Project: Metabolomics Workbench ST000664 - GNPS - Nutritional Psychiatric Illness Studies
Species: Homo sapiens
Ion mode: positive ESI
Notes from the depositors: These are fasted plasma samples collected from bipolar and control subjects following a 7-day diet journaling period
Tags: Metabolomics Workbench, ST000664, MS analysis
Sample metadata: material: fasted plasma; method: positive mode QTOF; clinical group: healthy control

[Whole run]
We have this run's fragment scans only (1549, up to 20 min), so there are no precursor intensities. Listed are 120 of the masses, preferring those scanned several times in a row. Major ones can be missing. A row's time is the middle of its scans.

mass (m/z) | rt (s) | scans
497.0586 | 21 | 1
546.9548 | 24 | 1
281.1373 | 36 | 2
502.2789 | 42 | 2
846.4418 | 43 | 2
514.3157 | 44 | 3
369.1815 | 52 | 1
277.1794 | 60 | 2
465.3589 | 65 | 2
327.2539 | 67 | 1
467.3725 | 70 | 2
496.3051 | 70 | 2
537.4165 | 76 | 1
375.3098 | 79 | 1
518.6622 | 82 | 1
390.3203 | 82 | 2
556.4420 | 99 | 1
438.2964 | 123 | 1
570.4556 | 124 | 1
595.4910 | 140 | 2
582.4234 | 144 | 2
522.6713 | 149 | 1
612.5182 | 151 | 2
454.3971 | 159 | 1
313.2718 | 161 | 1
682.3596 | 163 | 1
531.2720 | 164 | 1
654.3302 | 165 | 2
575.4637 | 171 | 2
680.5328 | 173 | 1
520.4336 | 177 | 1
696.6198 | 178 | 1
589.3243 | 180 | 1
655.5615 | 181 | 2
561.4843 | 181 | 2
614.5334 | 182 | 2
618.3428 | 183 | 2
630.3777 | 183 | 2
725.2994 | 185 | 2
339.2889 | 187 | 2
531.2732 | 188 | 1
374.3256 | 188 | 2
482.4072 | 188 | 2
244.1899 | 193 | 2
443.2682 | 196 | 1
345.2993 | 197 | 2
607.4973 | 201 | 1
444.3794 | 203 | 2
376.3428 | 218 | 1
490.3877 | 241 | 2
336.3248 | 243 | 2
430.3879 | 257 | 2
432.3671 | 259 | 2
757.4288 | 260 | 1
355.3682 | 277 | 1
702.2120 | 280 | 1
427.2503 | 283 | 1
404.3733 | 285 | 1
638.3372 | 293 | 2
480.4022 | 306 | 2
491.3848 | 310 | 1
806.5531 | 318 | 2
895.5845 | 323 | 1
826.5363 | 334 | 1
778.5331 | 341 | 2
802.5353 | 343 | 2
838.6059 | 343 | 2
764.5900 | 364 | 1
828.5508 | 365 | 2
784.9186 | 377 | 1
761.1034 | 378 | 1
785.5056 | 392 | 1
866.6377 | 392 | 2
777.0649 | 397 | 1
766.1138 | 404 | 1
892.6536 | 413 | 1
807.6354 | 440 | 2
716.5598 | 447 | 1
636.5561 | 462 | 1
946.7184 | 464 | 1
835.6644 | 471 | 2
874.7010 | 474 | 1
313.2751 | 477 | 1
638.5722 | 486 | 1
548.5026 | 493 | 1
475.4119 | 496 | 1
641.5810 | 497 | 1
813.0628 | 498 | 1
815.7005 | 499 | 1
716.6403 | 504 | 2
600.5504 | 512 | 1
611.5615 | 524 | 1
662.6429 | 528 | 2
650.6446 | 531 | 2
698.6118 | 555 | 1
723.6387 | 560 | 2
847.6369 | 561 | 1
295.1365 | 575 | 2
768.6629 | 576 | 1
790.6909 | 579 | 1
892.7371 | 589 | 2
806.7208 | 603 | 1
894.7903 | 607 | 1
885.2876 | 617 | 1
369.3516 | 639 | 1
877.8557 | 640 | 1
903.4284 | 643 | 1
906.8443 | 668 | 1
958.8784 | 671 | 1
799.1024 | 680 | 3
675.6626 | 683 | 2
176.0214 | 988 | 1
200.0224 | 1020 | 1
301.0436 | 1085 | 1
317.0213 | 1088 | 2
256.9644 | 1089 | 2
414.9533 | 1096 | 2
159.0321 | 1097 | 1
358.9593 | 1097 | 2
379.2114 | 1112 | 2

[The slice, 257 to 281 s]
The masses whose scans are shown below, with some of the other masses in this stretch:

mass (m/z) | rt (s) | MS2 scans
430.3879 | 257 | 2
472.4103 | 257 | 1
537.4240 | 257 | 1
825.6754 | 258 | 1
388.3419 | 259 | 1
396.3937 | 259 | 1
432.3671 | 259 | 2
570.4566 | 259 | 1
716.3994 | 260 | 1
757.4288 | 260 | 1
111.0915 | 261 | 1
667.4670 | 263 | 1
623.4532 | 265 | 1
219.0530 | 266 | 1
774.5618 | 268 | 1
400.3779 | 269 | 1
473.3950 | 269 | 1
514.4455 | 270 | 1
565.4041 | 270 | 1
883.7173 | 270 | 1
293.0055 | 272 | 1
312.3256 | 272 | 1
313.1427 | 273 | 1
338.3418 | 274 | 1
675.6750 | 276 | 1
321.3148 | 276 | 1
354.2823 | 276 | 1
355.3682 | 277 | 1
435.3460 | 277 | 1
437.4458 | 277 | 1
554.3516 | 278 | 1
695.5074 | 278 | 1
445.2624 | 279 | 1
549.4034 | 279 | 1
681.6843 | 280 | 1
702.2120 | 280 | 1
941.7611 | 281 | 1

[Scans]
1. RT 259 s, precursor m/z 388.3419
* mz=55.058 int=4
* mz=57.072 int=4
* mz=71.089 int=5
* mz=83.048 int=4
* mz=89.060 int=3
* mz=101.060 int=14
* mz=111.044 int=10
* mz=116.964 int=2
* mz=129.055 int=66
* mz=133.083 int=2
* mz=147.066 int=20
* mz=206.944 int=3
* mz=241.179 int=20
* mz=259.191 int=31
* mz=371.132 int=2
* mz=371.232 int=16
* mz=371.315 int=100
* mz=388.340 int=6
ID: Composition C22H46NO4+; not identified further. Likely class: Fatty Acyls.

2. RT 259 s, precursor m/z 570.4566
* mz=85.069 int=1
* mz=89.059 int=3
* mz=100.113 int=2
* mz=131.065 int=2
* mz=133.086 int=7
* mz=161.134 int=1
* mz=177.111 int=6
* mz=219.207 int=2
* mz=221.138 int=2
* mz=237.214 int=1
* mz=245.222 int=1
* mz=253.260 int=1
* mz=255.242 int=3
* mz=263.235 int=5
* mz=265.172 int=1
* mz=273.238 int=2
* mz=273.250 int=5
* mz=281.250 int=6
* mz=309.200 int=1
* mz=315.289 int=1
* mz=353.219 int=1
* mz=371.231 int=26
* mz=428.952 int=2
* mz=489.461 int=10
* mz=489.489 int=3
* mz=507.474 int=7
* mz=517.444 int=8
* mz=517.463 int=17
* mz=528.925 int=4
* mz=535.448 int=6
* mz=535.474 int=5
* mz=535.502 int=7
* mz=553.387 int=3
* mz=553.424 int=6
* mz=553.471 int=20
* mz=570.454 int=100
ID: Low-mass fragments fit 100.113 C6H14N+, 89.059 C4H9O2+.

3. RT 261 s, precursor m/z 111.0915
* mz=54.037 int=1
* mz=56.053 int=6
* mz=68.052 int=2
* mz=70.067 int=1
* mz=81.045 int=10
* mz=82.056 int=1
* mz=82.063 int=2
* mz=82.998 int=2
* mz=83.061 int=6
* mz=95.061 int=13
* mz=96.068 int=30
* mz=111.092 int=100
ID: Composition C6H11N2+; not identified further.

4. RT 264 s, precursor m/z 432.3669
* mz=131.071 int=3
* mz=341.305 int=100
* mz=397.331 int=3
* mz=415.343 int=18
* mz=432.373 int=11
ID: Fragment formulas: 415.343 C24H47O5+, 341.305 C21H41O3+. C24H50NO5+; most likely C24H46O5 as [M+NH4]+. No structure assigned.

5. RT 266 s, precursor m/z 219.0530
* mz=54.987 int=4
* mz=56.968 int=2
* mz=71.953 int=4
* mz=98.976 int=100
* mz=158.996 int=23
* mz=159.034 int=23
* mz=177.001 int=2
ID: Reads as metal adduct ion.

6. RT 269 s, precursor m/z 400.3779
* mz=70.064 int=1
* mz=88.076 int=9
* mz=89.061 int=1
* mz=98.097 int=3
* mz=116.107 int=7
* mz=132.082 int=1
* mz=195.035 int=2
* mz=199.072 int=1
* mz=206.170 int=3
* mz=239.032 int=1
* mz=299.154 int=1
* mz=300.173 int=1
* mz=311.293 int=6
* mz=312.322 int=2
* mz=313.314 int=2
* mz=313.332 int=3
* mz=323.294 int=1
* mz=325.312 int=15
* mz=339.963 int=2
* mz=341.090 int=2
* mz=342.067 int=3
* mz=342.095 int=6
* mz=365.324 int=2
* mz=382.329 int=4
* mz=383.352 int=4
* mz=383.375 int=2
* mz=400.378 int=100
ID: Composition C24H50NO3+; not identified further.

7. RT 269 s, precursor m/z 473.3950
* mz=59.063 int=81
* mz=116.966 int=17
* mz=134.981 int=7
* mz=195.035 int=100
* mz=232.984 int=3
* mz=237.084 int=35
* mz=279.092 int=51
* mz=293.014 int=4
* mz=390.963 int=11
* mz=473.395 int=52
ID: Composition C26H53N2O5+; not identified further. Another ion of the same compound would help confirm this. Some main peaks are unassigned, so the spectrum may be mixed.

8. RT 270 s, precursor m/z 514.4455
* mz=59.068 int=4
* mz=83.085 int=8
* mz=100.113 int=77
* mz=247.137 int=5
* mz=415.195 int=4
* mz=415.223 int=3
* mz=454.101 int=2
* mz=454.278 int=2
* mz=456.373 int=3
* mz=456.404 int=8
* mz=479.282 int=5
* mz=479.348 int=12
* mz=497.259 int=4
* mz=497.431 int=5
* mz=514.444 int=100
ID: Ranked ion formulas (unconfirmed): C30H60NO5+ 0.51. Under C30H60NO5+: fragment formulas: 456.404 C27H54NO4+, 83.085 C6H11+.

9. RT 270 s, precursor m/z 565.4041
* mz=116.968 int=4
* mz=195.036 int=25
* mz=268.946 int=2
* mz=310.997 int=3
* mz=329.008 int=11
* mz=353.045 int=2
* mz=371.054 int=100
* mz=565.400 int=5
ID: Tentative composition C40H53O2+. A better scan would help confirm this. Some main peaks are unassigned, so the spectrum may be mixed.

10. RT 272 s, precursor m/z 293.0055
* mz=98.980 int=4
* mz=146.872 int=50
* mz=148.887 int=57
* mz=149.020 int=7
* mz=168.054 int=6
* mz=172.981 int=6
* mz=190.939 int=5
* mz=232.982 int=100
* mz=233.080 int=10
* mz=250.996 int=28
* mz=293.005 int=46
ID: Reads as inorganic or metal-containing ion.

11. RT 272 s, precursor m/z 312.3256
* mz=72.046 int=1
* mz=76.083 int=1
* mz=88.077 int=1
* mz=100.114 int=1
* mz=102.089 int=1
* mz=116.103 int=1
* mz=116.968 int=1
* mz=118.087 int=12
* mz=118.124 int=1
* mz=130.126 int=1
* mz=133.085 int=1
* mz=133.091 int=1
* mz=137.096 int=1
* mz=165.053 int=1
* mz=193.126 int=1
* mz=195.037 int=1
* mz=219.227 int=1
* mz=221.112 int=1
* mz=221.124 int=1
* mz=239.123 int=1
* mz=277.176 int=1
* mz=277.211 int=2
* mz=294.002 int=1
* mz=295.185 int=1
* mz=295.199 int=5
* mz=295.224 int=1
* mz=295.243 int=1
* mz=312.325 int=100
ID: Tentative composition C20H42NO+. This spectrum alone may not be enough to confirm it.

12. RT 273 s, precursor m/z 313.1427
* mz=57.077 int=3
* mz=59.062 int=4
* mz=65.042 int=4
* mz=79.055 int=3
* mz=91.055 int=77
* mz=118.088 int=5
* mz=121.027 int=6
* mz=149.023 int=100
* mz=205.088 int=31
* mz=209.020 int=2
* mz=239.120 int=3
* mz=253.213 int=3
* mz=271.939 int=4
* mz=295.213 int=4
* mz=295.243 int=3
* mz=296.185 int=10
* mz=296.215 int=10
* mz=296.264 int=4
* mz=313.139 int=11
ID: Likely Benzyl butyl phthalate, CCCCOC(=O)c1ccccc1C(=O)OCc1ccccc1 or a close isomer (C19H20O4, [M+H]+). Likely class: Benzene and substituted derivatives. A better scan would help confirm this.

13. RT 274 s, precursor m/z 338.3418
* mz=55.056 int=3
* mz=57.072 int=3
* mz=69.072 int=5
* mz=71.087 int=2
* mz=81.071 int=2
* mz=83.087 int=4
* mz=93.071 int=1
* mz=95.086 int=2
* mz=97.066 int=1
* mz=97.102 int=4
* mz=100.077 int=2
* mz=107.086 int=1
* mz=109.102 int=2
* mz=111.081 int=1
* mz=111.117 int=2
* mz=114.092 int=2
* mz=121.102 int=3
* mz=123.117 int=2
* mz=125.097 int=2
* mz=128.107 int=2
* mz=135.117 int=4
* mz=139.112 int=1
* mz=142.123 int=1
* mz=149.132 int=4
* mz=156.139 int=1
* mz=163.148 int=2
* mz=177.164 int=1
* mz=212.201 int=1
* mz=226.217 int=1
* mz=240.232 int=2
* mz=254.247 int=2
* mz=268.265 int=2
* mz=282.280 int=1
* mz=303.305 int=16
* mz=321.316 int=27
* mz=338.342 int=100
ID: Lipid FA 22:1 amide (C22H43NO, [M+H]+), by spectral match. Double-bond position and branching are not determined.

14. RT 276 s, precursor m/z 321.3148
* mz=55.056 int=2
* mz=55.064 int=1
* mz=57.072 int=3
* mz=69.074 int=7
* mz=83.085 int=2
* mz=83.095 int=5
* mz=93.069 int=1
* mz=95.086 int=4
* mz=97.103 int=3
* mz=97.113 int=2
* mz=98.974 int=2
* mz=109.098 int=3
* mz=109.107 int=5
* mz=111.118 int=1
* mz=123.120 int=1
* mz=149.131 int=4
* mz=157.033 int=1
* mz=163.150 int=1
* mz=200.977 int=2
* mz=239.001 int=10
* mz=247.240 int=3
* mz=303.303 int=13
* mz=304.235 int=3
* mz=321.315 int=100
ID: Appears at about the same time as scan 13, and the two masses fit one molecule, C22H43NO, as [M+H]+ there and [M+H-NH3]+ here. That would make the ion C22H41O+.

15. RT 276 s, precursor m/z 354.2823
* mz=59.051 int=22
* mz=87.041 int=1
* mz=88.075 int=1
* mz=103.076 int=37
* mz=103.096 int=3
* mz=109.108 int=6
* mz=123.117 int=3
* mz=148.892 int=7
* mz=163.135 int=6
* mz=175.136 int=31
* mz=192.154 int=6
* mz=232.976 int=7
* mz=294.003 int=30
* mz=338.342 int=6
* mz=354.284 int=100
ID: Fragments: 123.117 C9H15+, 103.076 C5H11O2+. Tentative composition C17H40NO6+.

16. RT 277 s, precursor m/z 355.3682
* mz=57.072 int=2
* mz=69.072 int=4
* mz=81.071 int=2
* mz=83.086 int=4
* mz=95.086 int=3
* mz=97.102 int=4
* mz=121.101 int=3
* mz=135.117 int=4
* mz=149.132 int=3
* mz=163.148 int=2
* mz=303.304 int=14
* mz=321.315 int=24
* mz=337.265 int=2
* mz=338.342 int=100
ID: Elutes with scan 13, and together they fit one molecule, C22H43NO, as [M+H]+ there and [M+NH4]+ here. That would make the ion C22H47N2O+.

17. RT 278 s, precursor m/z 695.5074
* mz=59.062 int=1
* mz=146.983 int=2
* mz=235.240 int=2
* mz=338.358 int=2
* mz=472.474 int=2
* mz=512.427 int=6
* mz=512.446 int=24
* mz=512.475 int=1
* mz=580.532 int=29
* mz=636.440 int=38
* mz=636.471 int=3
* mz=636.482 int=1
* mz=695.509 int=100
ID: Fragments: 636.471 C35H68NNaO5P+, 636.440 C34H64NNaO6P+. [M+Na]+ of SM 32:2;O2, C37H73N2O6P.

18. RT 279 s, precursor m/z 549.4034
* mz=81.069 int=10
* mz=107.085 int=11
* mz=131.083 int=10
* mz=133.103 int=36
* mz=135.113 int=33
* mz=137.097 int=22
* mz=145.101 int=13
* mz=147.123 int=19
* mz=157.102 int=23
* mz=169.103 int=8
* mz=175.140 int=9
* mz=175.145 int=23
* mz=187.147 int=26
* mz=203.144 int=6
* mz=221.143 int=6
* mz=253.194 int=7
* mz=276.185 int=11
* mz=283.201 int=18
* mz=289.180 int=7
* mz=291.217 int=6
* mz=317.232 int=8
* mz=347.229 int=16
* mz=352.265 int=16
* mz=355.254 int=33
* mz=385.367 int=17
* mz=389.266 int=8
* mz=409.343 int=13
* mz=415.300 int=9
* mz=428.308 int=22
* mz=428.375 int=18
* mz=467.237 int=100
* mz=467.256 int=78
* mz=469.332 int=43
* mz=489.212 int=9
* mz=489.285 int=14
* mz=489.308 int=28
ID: Low-mass fragments fit 157.102 C12H13+, 107.085 C8H11+.

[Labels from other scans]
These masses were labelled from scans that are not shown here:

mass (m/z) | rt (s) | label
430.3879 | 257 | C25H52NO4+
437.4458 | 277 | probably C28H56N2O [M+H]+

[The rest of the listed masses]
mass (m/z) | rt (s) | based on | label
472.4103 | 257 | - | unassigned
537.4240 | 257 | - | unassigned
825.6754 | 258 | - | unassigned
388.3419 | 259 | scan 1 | C22H46NO4+
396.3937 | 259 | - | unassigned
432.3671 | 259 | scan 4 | probably C24H46O5 [M+NH4]+
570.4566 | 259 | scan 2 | unassigned
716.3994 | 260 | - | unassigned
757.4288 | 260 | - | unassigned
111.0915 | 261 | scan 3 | C6H11N2+
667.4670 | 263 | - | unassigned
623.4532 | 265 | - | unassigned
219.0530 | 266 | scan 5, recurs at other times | probably a metal adduct ion (perhaps background, or a peak's tail)
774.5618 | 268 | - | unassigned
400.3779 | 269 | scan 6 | C24H50NO3+
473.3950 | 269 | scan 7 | probably C26H53N2O5+ (the spectrum may be mixed)
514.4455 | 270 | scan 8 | unassigned
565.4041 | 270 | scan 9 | tentatively C40H53O2+ (the spectrum may be mixed)
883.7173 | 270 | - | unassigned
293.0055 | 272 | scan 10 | probably an inorganic or metal-containing ion
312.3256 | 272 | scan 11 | tentatively C20H42NO+
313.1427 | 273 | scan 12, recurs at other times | likely Benzyl butyl phthalate or an isomer, C19H20O4 [M+H]+, usually a lab contaminant (perhaps background, or a peak's tail)
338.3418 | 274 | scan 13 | putatively FA 22:1 amide, C22H43NO [M+H]+, usually a lab contaminant
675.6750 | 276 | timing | probably [2M+H]+ of the molecule that gives 338.3418 (putatively FA 22:1 amide), usually a lab contaminant
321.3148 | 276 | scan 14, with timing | probably [M+H-NH3]+ of the molecule that gives 338.3418 (putatively FA 22:1 amide), usually a lab contaminant
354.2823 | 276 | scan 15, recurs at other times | tentatively C17H40NO6+ (perhaps background, or a peak's tail)
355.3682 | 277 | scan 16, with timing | probably [M+NH4]+ of the molecule that gives 338.3418 (putatively FA 22:1 amide), usually a lab contaminant
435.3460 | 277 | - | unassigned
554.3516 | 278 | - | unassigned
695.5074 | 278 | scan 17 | SM 32:2;O2, C37H73N2O6P [M+Na]+
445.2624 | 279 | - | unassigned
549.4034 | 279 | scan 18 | unassigned
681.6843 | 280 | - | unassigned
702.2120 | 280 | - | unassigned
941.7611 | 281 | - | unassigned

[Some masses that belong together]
- At 274 s, 4 masses probably come from one molecule, putatively FA 22:1 amide (C22H43NO), usually a lab contaminant: 338.3418 [M+H]+, 355.3682 [M+NH4]+, 675.6750 [2M+H]+ and 321.3148 [M+H-NH3]+.